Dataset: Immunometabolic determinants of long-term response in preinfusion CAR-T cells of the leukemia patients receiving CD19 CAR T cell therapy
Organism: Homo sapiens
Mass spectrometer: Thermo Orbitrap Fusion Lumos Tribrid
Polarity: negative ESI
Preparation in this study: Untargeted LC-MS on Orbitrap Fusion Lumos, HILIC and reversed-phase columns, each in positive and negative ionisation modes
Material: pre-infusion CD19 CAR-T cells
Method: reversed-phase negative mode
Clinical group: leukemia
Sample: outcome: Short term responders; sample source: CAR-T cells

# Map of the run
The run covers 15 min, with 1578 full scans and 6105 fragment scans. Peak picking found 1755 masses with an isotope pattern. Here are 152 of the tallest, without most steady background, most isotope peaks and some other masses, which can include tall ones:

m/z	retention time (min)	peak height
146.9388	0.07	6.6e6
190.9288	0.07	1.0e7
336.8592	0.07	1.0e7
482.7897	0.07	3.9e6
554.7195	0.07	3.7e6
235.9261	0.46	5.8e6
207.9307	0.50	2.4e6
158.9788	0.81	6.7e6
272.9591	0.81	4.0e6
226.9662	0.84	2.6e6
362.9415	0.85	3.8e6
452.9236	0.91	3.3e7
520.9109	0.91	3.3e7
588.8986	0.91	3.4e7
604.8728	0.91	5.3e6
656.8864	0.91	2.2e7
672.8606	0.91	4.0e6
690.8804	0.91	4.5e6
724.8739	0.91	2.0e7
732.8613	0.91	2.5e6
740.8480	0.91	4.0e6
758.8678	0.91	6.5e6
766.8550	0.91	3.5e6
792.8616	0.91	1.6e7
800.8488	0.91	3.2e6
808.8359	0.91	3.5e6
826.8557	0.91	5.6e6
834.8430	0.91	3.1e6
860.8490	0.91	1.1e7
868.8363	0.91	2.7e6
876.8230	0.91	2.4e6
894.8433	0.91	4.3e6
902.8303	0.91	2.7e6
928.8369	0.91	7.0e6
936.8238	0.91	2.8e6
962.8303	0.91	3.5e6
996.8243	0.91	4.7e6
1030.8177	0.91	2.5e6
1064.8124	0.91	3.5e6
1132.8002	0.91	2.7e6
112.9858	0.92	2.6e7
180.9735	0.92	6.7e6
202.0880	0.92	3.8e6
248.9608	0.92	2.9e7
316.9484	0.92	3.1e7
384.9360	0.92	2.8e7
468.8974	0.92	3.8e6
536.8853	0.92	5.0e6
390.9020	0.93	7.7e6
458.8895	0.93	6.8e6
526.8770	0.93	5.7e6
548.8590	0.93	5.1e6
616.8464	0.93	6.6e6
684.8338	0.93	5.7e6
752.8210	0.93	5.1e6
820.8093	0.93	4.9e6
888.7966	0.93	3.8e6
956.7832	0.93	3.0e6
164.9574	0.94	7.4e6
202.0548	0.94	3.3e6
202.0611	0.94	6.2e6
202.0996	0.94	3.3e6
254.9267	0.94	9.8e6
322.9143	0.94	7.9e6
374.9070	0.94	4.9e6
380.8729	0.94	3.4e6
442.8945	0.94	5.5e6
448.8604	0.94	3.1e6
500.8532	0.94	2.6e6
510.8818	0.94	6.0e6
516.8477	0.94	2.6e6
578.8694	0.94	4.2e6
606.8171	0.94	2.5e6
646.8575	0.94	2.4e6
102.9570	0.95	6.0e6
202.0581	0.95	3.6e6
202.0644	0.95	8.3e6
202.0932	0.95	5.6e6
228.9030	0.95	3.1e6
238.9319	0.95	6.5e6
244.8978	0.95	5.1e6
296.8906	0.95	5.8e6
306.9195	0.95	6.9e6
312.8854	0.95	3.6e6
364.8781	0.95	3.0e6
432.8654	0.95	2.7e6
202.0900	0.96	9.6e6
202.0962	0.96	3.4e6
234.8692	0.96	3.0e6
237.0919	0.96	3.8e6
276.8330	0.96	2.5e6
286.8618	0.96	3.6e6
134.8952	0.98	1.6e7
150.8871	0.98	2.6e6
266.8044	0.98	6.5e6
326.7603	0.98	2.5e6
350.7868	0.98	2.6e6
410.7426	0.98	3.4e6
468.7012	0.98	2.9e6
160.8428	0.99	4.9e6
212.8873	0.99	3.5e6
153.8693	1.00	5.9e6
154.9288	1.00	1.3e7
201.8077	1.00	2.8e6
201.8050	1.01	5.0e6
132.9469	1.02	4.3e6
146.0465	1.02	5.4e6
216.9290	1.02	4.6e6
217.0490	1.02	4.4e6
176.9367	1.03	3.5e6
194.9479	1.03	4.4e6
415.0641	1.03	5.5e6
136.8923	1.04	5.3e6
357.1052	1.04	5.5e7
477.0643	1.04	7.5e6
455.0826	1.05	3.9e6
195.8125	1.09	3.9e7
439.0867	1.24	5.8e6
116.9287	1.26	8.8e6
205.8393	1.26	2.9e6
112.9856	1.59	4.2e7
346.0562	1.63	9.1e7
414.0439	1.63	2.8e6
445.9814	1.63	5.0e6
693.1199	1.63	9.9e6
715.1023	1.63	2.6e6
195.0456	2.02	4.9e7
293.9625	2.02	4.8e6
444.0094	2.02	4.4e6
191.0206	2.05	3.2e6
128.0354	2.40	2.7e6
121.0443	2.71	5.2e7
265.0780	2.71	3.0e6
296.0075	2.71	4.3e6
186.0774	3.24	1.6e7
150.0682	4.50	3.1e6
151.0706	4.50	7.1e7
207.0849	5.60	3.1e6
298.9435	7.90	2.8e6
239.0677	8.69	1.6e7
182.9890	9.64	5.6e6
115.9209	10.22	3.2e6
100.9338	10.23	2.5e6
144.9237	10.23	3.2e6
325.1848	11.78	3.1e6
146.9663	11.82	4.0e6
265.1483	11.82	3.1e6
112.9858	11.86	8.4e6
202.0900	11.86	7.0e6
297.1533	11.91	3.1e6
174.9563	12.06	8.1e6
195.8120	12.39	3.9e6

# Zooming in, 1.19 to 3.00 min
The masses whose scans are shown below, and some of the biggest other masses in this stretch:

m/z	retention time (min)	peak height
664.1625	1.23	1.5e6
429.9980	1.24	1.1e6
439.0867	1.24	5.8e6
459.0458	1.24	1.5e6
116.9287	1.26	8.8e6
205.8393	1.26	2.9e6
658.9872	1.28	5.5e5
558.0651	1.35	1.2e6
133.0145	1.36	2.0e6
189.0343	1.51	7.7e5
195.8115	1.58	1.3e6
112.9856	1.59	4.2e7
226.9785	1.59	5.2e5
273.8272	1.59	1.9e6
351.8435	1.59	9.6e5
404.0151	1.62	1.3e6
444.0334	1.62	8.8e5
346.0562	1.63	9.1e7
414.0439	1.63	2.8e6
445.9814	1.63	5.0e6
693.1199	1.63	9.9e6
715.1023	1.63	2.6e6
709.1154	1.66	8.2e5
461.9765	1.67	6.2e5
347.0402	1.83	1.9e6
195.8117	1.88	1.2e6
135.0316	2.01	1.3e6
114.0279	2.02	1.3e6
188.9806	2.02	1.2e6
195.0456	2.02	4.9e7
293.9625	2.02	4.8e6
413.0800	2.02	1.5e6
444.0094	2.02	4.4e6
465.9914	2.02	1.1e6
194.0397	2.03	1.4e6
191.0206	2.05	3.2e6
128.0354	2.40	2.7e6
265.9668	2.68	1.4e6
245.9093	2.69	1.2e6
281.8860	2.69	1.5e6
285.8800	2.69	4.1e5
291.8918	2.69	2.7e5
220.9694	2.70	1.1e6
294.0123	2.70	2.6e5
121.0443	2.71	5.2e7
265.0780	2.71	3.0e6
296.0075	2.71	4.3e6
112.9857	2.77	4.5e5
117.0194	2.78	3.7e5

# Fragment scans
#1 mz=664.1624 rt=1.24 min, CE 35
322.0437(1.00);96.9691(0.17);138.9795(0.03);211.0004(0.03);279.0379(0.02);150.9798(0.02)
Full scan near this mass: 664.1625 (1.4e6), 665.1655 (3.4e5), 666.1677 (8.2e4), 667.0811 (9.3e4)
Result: Candidate ion formulas, none certain: C21H35N3O19P-, score 0.25. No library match.

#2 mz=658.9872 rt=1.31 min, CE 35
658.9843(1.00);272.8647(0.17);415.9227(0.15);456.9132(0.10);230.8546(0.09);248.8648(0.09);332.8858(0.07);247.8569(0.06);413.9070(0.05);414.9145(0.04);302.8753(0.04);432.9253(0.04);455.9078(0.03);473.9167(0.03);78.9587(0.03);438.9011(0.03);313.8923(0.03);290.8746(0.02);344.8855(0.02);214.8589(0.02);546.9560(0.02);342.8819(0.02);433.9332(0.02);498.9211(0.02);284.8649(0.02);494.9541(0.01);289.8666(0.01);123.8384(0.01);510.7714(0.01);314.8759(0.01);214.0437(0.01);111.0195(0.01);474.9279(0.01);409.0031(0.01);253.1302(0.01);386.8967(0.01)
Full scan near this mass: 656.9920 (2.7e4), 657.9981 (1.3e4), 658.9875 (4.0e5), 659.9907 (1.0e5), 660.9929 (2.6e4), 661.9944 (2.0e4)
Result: Reads as inorganic or metal-containing ion. (p = 0.80)

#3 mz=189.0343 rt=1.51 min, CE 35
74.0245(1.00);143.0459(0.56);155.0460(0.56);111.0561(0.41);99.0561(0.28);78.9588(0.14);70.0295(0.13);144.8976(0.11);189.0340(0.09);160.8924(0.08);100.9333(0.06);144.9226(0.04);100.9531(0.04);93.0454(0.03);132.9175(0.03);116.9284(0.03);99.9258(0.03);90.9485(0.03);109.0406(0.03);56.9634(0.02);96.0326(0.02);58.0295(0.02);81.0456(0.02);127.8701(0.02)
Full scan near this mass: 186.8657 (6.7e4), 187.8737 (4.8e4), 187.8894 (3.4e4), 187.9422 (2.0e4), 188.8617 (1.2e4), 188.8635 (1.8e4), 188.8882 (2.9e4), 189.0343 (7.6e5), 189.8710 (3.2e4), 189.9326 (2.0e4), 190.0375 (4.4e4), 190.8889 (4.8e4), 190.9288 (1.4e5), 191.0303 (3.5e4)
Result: Likely formula C6H10N2O3S ([M-H]-, ion C6H9N2O3S-). (p = 0.98). Class: Carboxylic acids and derivatives.
Candidates for C6H10N2O3S [M-H]-, with the chance of each: 2-[[(4R)-1,3-thiazolidine-4-carbonyl]amino]acetic acid, O=C(O)CNC(=O)C1CSCN1 (in silico), p=0.23 | other, p=0.77
Peak assignments: 70.0295: C3H4NO- | 74.0245: C2H4NO2- | 99.0561: C4H7N2O- loss of C2H2O2S | 111.0561: C5H7N2O- loss of CH2O2S | 143.0459: C5H7N2O3- loss of CH2S | 155.0460: C6H7N2O3- loss of H2S | 189.0340: C6H9N2O3S- precursor

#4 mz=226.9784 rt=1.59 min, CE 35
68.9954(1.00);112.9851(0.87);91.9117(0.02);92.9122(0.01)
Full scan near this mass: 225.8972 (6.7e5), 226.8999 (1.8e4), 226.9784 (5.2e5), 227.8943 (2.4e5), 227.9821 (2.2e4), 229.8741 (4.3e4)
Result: Composition C4HF6O4-; not identified further. (p = 0.98). Class: Carboxylic acids and derivatives. This ion alone may not settle the call.
Peak assignments: 68.9954: CF3- | 112.9851: C2F3O2-

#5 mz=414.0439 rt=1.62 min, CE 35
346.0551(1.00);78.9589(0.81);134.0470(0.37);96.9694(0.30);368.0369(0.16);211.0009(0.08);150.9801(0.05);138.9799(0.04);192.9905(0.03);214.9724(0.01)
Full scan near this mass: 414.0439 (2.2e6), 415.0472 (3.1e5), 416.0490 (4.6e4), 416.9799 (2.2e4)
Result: Composition C11H14N5NaO9P-; not identified further. (p = 0.98). Class: Purine nucleotides. This ion alone may not settle the call.
Peak assignments: 78.9589: O3P- | 96.9694: H2O4P- | 134.0470: C5H4N5- | 346.0551: C10H13N5O7P- loss of CHNaO2 | 368.0369: C10H12N5NaO7P- loss of CH2O2

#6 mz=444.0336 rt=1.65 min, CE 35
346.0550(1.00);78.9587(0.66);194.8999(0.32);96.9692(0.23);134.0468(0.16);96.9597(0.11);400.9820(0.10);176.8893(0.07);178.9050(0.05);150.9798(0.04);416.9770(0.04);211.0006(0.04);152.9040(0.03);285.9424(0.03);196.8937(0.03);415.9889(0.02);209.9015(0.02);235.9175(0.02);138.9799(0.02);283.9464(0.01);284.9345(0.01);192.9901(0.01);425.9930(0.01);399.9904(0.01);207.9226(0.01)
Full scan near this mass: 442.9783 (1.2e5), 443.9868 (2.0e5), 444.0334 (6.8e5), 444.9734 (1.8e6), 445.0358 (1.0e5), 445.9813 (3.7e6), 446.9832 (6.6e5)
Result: Reads as inorganic or metal-containing ion. (p = 0.80)

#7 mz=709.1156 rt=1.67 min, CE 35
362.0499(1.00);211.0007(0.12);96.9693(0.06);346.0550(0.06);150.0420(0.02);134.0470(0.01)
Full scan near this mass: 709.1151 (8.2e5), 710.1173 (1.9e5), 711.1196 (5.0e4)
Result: Formula: undetermined. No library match.

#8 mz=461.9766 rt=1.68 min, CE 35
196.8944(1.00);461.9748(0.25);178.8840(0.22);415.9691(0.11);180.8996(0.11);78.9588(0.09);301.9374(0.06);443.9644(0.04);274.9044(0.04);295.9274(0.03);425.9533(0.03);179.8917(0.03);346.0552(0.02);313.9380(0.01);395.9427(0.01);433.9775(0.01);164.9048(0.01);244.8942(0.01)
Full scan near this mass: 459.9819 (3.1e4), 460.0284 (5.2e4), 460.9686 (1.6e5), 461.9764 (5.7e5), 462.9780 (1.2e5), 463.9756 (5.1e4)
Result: Reads as inorganic or metal-containing ion. (p = 0.80)

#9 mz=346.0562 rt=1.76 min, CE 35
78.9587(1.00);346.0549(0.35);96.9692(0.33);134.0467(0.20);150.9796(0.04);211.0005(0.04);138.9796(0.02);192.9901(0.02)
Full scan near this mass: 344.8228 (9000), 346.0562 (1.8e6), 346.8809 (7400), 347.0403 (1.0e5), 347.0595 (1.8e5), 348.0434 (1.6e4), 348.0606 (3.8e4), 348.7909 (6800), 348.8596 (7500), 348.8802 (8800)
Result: C10H14N5O7P, seen as [M-H]-. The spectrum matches adenosine 5'-monophosphate, Nc1ncnc2c1ncn2C1OC(COP(=O)(O)O)C(O)C1O (MSI level 2). The isomer 3'-AMP (Nc1ncnc2c1ncn2C1OC(CO)C(OP(=O)(O)O)C1O) fits about as well. (Nucleosides, nucleotides, and analogues > Purine nucleotides).
Peak assignments: 78.9587: O3P- | 96.9692: H2O4P- | 134.0467: C5H4N5- | 138.9796: C2H4O5P- | 150.9796: C3H4O5P- | 192.9901: C5H6O6P- | 211.0005: C5H8O7P- | 346.0549: C10H13N5O7P- precursor

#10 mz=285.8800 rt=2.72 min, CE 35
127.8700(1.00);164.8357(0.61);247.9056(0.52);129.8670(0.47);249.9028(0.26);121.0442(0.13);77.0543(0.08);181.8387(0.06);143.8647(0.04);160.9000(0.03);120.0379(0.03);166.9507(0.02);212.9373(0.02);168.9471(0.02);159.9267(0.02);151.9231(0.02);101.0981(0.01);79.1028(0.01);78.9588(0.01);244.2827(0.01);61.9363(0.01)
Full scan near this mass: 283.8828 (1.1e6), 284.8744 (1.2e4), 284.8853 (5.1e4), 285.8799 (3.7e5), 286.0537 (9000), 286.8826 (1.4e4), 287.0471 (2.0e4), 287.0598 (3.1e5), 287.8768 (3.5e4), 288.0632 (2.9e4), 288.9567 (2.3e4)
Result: Reads as inorganic or metal-containing ion. (p = 0.80)

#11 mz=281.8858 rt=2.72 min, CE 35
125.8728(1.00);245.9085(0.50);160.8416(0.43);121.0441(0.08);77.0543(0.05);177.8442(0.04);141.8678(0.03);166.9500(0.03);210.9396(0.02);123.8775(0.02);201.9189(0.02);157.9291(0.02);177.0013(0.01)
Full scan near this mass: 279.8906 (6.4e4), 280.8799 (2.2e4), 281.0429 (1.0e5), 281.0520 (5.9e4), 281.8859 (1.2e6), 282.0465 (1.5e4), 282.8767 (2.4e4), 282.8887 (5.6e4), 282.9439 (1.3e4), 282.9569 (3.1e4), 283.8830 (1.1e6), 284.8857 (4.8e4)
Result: Reads as inorganic or metal-containing ion. (p = 0.80)

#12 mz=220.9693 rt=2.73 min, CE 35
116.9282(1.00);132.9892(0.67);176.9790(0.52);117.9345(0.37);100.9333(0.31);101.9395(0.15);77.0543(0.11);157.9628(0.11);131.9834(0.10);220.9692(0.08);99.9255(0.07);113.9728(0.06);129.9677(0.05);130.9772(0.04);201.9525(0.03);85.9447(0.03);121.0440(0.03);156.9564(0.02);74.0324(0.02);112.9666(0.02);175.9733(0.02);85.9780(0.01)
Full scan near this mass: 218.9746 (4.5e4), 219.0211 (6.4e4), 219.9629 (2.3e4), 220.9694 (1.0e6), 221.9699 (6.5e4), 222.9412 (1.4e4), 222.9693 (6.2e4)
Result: Reads as inorganic or metal-containing ion. (p = 0.80)

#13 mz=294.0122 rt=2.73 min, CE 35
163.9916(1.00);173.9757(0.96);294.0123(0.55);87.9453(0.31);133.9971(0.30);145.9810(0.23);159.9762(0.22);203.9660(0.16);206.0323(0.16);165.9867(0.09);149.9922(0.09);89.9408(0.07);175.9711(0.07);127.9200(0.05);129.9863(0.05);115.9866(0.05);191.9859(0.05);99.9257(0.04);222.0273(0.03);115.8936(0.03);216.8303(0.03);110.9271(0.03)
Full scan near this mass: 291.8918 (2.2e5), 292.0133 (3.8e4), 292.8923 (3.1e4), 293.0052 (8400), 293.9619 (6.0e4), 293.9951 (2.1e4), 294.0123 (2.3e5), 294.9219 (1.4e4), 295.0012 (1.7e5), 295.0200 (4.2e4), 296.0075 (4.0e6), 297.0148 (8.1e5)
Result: Reads as inorganic or metal-containing ion. (p = 0.80)

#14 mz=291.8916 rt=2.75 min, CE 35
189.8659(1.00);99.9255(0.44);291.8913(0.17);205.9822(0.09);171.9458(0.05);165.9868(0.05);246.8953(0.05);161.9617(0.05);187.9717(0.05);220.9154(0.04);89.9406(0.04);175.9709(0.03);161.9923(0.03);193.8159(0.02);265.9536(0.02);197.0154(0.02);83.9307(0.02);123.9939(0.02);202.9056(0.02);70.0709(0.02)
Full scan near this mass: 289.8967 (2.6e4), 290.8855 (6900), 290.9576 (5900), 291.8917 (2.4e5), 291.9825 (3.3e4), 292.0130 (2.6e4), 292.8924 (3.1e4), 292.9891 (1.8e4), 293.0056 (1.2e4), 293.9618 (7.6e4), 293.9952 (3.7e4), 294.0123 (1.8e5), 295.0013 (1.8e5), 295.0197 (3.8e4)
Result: Reads as inorganic or metal-containing ion. (p = 0.80)

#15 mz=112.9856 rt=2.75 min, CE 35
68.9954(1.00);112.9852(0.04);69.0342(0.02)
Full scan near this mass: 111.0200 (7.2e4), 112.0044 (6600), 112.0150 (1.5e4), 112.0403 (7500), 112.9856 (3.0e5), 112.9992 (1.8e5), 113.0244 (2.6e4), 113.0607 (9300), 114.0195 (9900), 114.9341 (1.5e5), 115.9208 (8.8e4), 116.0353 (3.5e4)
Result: Likely Trifluoroacetic acid, O=C(O)C(F)(F)F (C2HF3O2, [M-H]-). (p = 0.77). Class: Carboxylic acids and derivatives. This scan alone may not settle the call.
Candidates for C2HF3O2 [M-H]-, with the chance of each: Trifluoroacetic acid, O=C(O)C(F)(F)F, p=0.77 | other, p=0.23
Peak assignments: 68.9954: CF3- loss of CO2 | 112.9852: C2F3O2- precursor

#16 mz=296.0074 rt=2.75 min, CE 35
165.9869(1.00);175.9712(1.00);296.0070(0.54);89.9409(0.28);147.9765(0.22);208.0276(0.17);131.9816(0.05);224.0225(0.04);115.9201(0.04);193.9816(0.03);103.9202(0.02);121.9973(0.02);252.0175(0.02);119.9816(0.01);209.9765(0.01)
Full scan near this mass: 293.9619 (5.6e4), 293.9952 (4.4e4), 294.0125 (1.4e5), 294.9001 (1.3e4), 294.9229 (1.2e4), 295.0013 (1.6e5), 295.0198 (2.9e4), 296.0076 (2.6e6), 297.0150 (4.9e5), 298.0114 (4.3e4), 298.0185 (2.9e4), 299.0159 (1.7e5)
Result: Reads as inorganic or metal-containing ion. (p = 0.80)

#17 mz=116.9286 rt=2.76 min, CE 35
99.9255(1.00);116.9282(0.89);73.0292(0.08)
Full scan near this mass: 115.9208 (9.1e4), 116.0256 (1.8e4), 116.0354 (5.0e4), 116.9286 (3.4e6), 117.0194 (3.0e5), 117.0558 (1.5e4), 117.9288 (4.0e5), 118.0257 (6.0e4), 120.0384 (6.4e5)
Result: Reads as inorganic or metal-containing ion. This scan alone may not settle the call. (p = 0.78)

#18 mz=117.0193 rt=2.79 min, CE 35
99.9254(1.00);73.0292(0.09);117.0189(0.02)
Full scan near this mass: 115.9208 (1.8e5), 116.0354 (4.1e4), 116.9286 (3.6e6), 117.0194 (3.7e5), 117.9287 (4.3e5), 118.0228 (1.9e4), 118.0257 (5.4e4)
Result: Likely formula C4H6O4 ([M-H]-, ion C4H5O4-). Much of the strong signal is not assigned to this ion. The spectrum may be mixed.

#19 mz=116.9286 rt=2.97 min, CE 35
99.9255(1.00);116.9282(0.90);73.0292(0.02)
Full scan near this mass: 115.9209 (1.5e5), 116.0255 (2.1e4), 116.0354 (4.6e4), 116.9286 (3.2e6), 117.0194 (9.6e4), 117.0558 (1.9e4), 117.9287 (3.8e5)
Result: Reads as inorganic or metal-containing ion. This scan alone may not settle the call. (p = 0.78)

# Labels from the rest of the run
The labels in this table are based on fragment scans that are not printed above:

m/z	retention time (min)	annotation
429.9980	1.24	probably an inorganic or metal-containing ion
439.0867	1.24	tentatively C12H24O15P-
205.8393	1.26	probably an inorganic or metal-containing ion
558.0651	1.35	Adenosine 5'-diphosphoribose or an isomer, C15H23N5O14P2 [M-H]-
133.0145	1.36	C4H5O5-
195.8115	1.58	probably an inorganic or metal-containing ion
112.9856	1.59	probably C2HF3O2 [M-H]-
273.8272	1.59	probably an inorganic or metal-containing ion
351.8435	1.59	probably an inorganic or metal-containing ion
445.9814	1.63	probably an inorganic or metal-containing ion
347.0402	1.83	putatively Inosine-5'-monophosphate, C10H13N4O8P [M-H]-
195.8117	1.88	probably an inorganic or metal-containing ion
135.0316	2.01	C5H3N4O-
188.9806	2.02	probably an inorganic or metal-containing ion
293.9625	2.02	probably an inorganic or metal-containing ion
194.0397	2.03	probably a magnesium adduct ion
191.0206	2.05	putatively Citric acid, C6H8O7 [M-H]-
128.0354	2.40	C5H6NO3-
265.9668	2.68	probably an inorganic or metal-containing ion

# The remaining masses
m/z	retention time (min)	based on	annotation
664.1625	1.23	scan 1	not assigned
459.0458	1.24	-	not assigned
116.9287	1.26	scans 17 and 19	probably an inorganic or metal-containing ion
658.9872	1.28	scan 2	probably an inorganic or metal-containing ion
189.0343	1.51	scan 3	probably C6H10N2O3S [M-H]-
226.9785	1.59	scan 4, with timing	probably [2M-H]- of the molecule that gives 112.9856 (C2HF3O2)
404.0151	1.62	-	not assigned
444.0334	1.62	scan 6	probably an inorganic or metal-containing ion
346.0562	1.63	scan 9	putatively adenosine 5'-monophosphate or an isomer, C10H14N5O7P [M-H]-
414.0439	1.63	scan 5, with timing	probably [M-H+HCOONa]- of the molecule that gives 346.0562 (putatively adenosine 5'-monophosphate or an isomer)
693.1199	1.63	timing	probably [2M-H]- of the molecule that gives 346.0562 (putatively adenosine 5'-monophosphate or an isomer)
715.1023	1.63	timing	probably [2M+Na-2H]- of the molecule that gives 346.0562 (putatively adenosine 5'-monophosphate or an isomer)
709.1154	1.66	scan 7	not assigned
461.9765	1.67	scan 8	probably an inorganic or metal-containing ion
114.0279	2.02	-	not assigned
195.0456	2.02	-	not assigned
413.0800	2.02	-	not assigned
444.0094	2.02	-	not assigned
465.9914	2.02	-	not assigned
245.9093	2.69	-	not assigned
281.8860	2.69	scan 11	probably an inorganic or metal-containing ion
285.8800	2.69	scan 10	probably an inorganic or metal-containing ion
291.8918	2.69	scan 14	probably an inorganic or metal-containing ion
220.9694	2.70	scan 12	probably an inorganic or metal-containing ion
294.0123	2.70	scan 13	probably an inorganic or metal-containing ion
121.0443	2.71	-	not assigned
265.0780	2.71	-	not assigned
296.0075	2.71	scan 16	probably an inorganic or metal-containing ion
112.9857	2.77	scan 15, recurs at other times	likely Trifluoroacetic acid, C2HF3O2 [M-H]-, usually a lab contaminant (perhaps background, or a peak's tail)
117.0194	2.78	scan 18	probably C4H6O4 [M-H]- (the spectrum may be mixed)

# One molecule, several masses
- At 1.59 min, 2 masses probably come from one molecule, C2HF3O2: 112.9856 [M-H]- and 226.9785 [2M-H]-.
- At 1.63 min, 4 masses probably come from one molecule, putatively adenosine 5'-monophosphate or an isomer (C10H14N5O7P): 346.0562 [M-H]-, 414.0439 [M-H+HCOONa]-, 693.1199 [2M-H]- and 715.1023 [2M+Na-2H]-.